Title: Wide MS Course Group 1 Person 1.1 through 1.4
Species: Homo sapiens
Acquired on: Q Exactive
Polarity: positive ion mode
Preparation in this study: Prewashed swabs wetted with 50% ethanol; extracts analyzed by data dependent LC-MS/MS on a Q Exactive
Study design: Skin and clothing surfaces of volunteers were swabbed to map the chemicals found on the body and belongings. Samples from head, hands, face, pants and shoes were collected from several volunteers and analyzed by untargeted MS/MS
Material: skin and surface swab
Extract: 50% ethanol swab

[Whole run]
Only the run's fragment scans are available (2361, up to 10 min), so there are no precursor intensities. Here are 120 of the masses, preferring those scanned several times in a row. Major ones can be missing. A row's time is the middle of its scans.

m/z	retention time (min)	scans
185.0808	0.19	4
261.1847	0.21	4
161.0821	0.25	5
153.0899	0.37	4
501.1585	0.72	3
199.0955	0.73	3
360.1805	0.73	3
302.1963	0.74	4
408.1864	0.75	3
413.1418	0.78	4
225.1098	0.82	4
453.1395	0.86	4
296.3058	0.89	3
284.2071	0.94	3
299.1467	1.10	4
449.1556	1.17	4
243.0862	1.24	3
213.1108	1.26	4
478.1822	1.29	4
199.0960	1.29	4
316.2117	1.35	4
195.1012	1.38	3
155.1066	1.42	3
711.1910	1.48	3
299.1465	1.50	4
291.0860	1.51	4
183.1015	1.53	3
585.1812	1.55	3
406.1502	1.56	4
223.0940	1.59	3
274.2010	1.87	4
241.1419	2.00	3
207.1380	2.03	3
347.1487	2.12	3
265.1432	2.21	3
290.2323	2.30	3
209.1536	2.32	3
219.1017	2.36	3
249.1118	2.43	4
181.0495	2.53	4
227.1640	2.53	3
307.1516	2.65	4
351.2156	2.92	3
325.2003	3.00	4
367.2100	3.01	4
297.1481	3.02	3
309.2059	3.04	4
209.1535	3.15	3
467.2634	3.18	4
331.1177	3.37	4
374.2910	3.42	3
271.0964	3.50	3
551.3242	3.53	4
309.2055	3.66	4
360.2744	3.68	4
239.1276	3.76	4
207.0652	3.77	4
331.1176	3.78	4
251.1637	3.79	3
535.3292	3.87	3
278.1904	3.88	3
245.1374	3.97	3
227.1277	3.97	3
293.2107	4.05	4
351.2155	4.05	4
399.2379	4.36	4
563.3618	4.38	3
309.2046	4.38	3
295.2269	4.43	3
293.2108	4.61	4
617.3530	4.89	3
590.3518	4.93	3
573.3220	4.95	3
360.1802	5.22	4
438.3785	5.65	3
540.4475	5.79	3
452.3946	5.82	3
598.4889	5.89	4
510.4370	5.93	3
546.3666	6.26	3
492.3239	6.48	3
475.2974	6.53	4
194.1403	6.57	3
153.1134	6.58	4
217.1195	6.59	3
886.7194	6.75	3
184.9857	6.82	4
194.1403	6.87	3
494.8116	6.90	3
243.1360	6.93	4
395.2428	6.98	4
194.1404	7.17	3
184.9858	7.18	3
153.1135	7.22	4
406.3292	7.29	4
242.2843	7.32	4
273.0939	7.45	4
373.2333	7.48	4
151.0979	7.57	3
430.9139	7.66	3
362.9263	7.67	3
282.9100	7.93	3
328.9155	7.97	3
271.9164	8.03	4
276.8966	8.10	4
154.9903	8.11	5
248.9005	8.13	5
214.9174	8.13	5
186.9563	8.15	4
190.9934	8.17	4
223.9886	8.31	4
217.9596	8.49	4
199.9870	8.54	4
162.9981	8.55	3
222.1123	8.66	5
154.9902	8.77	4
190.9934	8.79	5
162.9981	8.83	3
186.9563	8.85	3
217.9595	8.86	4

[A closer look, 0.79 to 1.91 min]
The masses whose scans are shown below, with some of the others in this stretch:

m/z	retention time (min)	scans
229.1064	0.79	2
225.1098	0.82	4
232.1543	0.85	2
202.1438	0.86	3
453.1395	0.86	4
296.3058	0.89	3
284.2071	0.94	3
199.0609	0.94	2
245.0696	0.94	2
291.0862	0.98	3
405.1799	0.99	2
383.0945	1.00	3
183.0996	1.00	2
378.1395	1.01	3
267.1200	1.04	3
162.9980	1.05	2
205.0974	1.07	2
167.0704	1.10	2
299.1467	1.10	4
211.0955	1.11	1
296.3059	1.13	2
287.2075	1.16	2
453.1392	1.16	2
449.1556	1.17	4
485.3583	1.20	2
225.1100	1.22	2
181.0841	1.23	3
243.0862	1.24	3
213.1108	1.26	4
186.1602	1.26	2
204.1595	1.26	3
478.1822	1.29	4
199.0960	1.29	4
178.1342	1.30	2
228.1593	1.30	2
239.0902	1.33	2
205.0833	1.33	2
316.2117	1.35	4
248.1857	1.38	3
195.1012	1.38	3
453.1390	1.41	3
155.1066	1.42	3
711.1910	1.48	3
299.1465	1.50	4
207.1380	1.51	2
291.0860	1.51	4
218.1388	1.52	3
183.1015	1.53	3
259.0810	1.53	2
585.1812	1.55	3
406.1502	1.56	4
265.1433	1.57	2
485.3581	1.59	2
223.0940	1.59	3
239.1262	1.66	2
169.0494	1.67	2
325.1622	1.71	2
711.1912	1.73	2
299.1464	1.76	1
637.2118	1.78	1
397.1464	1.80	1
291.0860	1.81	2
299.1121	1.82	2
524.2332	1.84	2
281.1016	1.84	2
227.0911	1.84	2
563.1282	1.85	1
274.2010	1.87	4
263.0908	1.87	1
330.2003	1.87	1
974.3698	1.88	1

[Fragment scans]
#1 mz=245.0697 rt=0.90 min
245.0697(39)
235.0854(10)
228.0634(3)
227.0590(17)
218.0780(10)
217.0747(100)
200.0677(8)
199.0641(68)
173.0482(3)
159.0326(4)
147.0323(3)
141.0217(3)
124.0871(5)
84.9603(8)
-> Reads as metal adduct ion. Confidence 0.85.

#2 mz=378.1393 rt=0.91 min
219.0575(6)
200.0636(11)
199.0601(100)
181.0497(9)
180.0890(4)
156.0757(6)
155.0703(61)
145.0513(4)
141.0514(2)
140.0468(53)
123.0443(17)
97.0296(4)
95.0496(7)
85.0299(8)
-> [M+NH4]+ of C15H20O10: Glucosyringic acid, COc1cc(C(=O)O)cc(OC)c1OC1OC(CO)C(O)C(O)C1O, or an isomer much like it. Confidence 0.94. Likely class: Tannins.
Peak formulas, by exact mass: 95.0496 C6H7O+; 123.0443 C7H7O2+; 140.0468 C7H8O3+•; 155.0703 C8H11O3+; 181.0497 C9H9O4+; 199.0601 C9H11O5+
Possible structures for C15H20O10 [M+NH4]+ (probability): Glucosyringic acid, COc1cc(C(=O)O)cc(OC)c1OC1OC(CO)C(O)C(O)C1O (40%); Benzoic acid + 1O, 2MeO, O-Hex, COc1cc(C(=O)OC2OC(CO)C(O)C(O)C2O)cc(OC)c1O (12%); not listed (48%)

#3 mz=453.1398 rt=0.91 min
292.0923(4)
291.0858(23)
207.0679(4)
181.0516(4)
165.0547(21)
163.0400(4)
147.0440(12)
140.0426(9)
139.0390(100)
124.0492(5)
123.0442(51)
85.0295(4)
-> [M+H]+ of C21H24O11; a weak lead is Catechin 7-O-glucopyranoside, OCC1OC(Oc2cc(O)c3c(c2)OC(c2ccc(O)c(O)c2)C(O)C3)C(O)C(O)C1O or something close to it. Confidence 0.50.
Peak formulas, by exact mass: 123.0442 C7H7O2+; 139.0390 C7H7O3+; 147.0440 C9H7O2+; 165.0547 C9H9O3+; 291.0858 C15H15O6+

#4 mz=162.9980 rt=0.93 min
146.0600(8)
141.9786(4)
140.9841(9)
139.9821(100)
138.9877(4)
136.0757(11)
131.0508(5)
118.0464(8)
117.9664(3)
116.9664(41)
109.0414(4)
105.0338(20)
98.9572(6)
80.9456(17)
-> Reads as inorganic or metal-containing ion. Confidence 0.80.

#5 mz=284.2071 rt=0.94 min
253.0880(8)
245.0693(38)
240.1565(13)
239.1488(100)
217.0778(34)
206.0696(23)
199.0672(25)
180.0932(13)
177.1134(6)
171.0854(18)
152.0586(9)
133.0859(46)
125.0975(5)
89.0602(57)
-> Ion C12H30NO6+, likely [M+NH4]+ of C12H26O6; structure open. Confidence 0.85. Likely class: Organooxygen compounds. A better scan would help confirm this.
Peak formulas, by exact mass: 89.0602 C4H9O2+; 133.0859 C6H13O3+; 239.1488 C10H23O6+
Possible structures for C12H26O6 [M+NH4]+ (probability): 3,6,9,12,15-Pentaoxaheptadecan-1-ol, CCOCCOCCOCCOCCOCCO (44%); not listed (56%)

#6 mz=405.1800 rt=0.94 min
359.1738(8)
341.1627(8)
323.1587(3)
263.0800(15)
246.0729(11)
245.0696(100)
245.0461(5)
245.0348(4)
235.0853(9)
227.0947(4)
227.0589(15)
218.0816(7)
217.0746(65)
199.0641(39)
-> Formula candidates: C16H29N4O6S+, score 0.31.

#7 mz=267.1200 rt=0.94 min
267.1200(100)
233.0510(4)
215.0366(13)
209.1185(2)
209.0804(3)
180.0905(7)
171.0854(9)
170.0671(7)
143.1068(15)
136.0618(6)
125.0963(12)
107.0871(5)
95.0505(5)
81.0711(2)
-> Best ion formula, uncertain: C12H20NaO5+. A better scan would help confirm this.

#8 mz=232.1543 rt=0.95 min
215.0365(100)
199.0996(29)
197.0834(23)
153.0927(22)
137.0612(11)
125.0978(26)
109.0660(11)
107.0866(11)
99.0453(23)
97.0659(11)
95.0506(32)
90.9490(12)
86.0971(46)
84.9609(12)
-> Best ion formula, uncertain: C11H22NO4+. Much of the strong signal is not assigned to this ion.

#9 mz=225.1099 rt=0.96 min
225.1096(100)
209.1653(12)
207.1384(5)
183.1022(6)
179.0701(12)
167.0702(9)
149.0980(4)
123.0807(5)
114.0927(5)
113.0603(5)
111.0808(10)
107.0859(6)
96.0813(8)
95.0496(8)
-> Ion C10H18NaO4+, likely [M+Na]+ of C10H18O4; structure open.

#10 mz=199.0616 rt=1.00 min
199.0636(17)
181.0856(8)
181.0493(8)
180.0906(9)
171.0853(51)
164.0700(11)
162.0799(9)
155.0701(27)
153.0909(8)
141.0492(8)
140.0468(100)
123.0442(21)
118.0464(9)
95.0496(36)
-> By mass alone: 155.0701 C8H11O3+, 123.0442 C7H7O2+, 95.0496 C6H7O+.

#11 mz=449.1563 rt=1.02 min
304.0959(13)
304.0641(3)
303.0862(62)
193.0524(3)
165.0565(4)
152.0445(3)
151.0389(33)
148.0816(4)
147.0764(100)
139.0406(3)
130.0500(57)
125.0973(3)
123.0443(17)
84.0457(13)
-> Ion C21H25N2O9+, likely [M+H]+ of C21H24N2O9; structure open. Confidence 0.88.
Peak formulas, by exact mass: 123.0443 C7H7O2+; 130.0500 C5H8NO3+; 147.0764 C5H11N2O3+; 151.0389 C8H7O3+; 303.0862 C16H15O6+; 304.0959 C19H14NO3+
Possible structures for C21H24N2O9 [M+H]+ (probability): NC(=O)CCC(NCc1c(O)cc(O)c2c1OC(c1ccc(O)c(O)c1)C(O)C2)C(=O)O (in silico) (15%); not listed (85%)

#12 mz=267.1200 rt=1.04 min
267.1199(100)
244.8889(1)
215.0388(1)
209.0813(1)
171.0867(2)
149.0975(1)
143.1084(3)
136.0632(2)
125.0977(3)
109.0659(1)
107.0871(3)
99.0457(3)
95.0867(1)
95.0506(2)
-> Best ion formula, uncertain: C12H20NaO5+. A better scan would help confirm this.

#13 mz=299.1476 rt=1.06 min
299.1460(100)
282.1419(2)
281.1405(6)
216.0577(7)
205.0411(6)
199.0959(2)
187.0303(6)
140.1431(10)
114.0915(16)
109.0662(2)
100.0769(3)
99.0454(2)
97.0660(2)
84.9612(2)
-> By mass alone: 140.1431 C9H18N+, 114.0915 C6H12NO+.

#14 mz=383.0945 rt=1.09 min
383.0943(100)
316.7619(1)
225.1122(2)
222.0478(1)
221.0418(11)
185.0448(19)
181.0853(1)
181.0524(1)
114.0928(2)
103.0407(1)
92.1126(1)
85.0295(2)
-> Appears at about the same time as scan 2, and together they fit one molecule, C15H20O10, as [M+NH4]+ there and [M+Na]+ here. From this scan alone: [M+Na]+ of C15H20O10; probably Benzoic acid + 1O, 2MeO, O-Hex, COc1cc(C(=O)OC2OC(CO)C(O)C(O)C2O)cc(OC)c1O or a near isomer. Confidence 0.81.
Peak formulas, by exact mass: 85.0295 C4H5O2+; 181.0853 C10H13O3+; 185.0448 C8H9O5+; 221.0418 C9H10NaO5+; 225.1122 C12H17O4+; 383.0943 precursor
Possible structures for C15H20O10 [M+Na]+ (probability): Benzoic acid + 1O, 2MeO, O-Hex, COc1cc(C(=O)OC2OC(CO)C(O)C(O)C2O)cc(OC)c1O (13%); Glucosyringic acid, COc1cc(C(=O)O)cc(OC)c1OC1OC(CO)C(O)C(O)C1O (4%); not listed (83%)

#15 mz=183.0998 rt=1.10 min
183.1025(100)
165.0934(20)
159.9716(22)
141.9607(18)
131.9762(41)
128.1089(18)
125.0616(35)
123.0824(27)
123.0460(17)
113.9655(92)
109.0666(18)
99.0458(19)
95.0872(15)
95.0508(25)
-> No annotation.

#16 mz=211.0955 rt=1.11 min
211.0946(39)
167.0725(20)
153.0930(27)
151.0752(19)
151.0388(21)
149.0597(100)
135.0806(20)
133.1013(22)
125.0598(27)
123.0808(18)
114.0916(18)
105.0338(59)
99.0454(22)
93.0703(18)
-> Best ion formula, uncertain: C11H15O4+. Confidence 0.87.
Peak formulas, by exact mass: 93.0703 C7H9+; 105.0338 C7H5O+; 125.0598 C7H9O2+; 133.1013 C10H13+; 149.0597 C9H9O2+; 151.0388 C8H7O3+; 151.0752 C9H11O2+; 211.0946 precursor

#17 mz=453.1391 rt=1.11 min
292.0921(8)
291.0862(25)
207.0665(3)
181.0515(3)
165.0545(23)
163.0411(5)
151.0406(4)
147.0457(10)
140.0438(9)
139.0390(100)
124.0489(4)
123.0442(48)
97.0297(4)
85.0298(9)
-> [M+H]+ of C21H24O11; a weak lead is Catechin 7-O-glucopyranoside, OCC1OC(Oc2cc(O)c3c(c2)OC(c2ccc(O)c(O)c2)C(O)C3)C(O)C(O)C1O or something close to it. Confidence 0.50. Likely class: Flavonoids.
Peak formulas, by exact mass: 123.0442 C7H7O2+; 139.0390 C7H7O3+; 165.0545 C9H9O3+; 291.0862 C15H15O6+

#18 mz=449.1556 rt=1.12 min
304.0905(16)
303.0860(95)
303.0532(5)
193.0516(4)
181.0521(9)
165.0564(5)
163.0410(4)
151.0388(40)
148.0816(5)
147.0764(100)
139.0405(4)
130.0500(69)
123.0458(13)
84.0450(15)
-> Ion C21H25N2O9+, likely [M+H]+ of C21H24N2O9; structure open. Confidence 0.88.
Peak formulas, by exact mass: 84.0450 C4H6NO+; 130.0500 C5H8NO3+; 147.0764 C5H11N2O3+; 151.0388 C8H7O3+; 303.0860 C16H15O6+
Possible structures for C21H24N2O9 [M+H]+ (probability): NC(=O)CCC(NCc1c(O)cc(O)c2c1OC(c1ccc(O)c(O)c1)C(O)C2)C(=O)O (in silico) (15%); not listed (85%)

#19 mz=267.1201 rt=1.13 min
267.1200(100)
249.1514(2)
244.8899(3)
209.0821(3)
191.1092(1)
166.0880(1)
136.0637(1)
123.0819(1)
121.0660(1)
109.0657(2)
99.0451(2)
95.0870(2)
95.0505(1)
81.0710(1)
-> Best ion formula, uncertain: C12H20NaO5+. A better scan would help confirm this.

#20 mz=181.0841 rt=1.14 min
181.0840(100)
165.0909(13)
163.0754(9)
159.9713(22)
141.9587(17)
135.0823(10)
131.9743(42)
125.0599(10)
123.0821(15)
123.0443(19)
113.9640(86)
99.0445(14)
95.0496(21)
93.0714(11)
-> Best ion formula, uncertain: C8H14NaO3+. This ion alone may not settle the call.

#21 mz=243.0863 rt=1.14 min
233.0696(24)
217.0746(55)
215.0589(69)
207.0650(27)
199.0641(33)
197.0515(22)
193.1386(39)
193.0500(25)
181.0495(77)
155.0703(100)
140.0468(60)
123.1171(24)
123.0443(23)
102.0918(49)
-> Tentatively 2,3-dihydroxy-1-(4-hydroxy-3,5-dimethoxyphenyl)propan-1-one, COc1cc(C(=O)C(O)CO)cc(OC)c1O (C11H14O6, [M+H]+).

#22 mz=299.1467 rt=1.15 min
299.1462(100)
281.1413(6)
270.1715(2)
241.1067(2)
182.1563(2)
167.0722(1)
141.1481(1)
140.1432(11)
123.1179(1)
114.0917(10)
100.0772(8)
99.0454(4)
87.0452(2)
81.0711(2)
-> By mass alone: 140.1432 C9H18N+, 114.0917 C6H12NO+.

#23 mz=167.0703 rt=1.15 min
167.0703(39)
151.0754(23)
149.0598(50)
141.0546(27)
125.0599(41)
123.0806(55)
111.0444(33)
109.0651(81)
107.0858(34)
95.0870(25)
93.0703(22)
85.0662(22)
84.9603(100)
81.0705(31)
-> Ion C9H11O3+, likely [M+H]+ of C9H10O3; structure open. Confidence 0.82.
Peak formulas, by exact mass: 81.0705 C6H9+; 93.0703 C7H9+; 109.0651 C7H9O+; 111.0444 C6H7O2+; 125.0599 C7H9O2+; 141.0546 C7H9O3+; 149.0598 C9H9O2+; 167.0703 precursor
Possible structures for C9H10O3 [M+H]+ (probability): 3-phenyllactic acid, O=C(O)C(O)Cc1ccccc1 (6%); 3-[5-(hydroxymethyl)furan-2-yl]-2-methylprop-2-enal, CC(C=O)=Cc1ccc(CO)o1 (4%); not listed (90%)

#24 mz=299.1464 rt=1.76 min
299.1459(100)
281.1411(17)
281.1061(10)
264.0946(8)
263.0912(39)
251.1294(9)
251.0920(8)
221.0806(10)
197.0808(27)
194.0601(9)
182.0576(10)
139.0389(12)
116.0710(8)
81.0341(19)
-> By mass alone: 116.0710 C5H10NO2+, 81.0341 C5H5O+.

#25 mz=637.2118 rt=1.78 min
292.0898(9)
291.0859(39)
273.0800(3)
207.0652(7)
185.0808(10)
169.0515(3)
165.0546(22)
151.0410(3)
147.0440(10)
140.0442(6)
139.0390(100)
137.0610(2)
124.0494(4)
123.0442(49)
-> By mass alone: 139.0390 C7H7O3+, 123.0442 C7H7O2+.

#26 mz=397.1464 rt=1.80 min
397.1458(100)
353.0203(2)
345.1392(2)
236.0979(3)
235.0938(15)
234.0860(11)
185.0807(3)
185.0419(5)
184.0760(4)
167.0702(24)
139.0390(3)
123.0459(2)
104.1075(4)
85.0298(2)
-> Ion C17H26NaO9+, likely [M+Na]+ of C17H26O9; structure open. Confidence 0.77.
Peak formulas, by exact mass: 139.0390 C7H7O3+; 167.0702 C9H11O3+; 185.0419 C6H10NaO5+; 185.0807 C9H13O4+; 234.0860 C11H15NaO4+•; 235.0938 C11H16NaO4+; 397.1458 precursor
Possible structures for C17H26O9 [M+Na]+ (probability): Dihydrosyringin, COc1cc(CCCO)cc(OC)c1OC1OC(CO)C(O)C(O)C1O (25%); not listed (75%)

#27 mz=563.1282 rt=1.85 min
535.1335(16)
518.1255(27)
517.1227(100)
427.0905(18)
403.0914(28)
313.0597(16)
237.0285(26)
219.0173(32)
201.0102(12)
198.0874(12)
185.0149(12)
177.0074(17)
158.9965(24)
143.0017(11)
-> Losses from the precursor: CO to 535.1335, CH2O2 to 517.1227.

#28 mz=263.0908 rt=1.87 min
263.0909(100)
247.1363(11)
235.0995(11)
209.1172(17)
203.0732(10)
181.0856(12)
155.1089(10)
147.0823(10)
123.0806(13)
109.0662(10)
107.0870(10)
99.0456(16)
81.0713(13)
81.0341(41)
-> Best ion formula, uncertain: C14H15O5+. This ion alone may not settle the call.

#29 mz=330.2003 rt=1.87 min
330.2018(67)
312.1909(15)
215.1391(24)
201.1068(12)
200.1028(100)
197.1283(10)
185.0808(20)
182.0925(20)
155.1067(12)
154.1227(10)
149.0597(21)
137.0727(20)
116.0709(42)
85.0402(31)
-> Losses from the precursor: H2O to 312.1909. By mass alone: 116.0709 C5H10NO2+, 85.0402 C3H5N2O+.

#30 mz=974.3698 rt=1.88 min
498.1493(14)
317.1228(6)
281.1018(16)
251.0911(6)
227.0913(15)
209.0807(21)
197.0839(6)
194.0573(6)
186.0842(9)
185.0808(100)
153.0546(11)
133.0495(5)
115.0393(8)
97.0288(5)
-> Best ion formula, uncertain: C40H64NO26+. Confidence 0.67.
Peak formulas, by exact mass: 97.0288 C5H5O2+; 115.0393 C5H7O3+; 133.0495 C5H9O4+; 153.0546 C8H9O3+; 185.0808 C9H13O4+; 209.0807 C11H13O4+; 227.0913 C11H15O5+; 251.0911 C13H15O5+; 281.1018 C14H17O6+; 317.1228 C14H21O8+; 498.1493 C36H20NO2+

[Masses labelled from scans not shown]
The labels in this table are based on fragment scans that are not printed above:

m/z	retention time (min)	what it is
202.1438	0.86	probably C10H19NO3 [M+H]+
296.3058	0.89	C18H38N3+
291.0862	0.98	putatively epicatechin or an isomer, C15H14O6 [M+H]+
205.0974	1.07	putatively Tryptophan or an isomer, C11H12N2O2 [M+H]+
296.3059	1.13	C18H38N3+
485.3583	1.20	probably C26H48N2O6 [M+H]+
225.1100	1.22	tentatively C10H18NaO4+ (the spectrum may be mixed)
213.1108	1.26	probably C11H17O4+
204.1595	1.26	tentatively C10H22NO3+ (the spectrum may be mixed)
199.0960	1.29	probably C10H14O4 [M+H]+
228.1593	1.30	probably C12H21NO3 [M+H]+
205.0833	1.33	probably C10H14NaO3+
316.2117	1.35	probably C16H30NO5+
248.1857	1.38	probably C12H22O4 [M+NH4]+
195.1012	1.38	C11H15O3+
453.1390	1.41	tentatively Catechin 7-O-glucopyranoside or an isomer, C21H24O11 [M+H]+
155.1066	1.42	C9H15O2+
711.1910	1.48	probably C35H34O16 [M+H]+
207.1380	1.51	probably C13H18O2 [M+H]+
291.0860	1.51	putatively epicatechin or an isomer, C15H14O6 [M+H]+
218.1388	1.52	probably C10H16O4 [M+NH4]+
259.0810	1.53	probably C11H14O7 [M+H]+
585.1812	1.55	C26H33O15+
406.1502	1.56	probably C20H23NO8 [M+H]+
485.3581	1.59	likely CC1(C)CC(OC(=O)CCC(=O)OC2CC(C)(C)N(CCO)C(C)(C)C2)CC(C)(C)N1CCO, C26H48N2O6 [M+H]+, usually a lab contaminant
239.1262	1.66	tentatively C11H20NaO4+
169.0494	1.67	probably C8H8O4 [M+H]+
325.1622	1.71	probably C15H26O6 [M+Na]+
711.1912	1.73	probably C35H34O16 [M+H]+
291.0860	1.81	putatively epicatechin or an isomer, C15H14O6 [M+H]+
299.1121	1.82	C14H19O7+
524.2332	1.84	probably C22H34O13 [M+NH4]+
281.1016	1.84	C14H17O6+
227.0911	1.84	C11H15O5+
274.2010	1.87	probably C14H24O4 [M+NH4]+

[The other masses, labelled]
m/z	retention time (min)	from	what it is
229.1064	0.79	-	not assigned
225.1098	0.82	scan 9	probably C10H18O4 [M+Na]+
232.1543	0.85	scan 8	tentatively C11H22NO4+ (the spectrum may be mixed)
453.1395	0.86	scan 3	tentatively Catechin 7-O-glucopyranoside or an isomer, C21H24O11 [M+H]+
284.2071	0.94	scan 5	probably C12H26O6 [M+NH4]+
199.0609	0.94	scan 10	not assigned
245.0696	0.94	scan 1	probably a metal adduct ion
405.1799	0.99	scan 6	not assigned
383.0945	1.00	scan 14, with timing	likely Benzoic acid + 1O, 2MeO, O-Hex or an isomer, C15H20O10 [M+Na]+, though it may just be [M+Na]+ of the molecule that gives 378.1395 (Glucosyringic acid or an isomer)
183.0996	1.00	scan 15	not assigned
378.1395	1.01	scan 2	Glucosyringic acid or an isomer, C15H20O10 [M+NH4]+
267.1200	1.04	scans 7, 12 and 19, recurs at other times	tentatively C12H20NaO5+ (perhaps background, or a peak's tail)
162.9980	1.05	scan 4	probably an inorganic or metal-containing ion
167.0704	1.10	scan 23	probably C9H10O3 [M+H]+
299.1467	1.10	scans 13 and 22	not assigned
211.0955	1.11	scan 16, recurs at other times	tentatively C11H15O4+ (perhaps background, or a peak's tail)
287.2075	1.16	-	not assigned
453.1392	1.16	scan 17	tentatively Catechin 7-O-glucopyranoside or an isomer, C21H24O11 [M+H]+
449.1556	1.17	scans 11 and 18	probably C21H24N2O9 [M+H]+
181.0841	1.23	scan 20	tentatively C8H14NaO3+
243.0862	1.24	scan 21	tentatively 2,3-dihydroxy-1-(4-hydroxy-3,5-dimethoxyphenyl)propan-1-one, C11H14O6 [M+H]+
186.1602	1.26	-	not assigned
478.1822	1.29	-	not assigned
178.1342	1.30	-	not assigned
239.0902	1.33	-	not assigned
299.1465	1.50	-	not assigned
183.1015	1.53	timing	probably [M+H-H2O]+ of the molecule that gives 218.1388 (C10H16O4)
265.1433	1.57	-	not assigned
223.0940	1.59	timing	probably [M+Na]+ of the molecule that gives 218.1388 (C10H16O4)
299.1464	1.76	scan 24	not assigned
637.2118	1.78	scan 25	not assigned
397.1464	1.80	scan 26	probably C17H26O9 [M+Na]+
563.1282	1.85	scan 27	not assigned
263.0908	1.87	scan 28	tentatively C14H15O5+
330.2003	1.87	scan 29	not assigned
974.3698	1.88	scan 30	tentatively C40H64NO26+

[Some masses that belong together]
- At 1.52 min, 3 masses probably come from one molecule, C10H16O4: 218.1388 [M+NH4]+, 223.0940 [M+Na]+ and 183.1015 [M+H-H2O]+.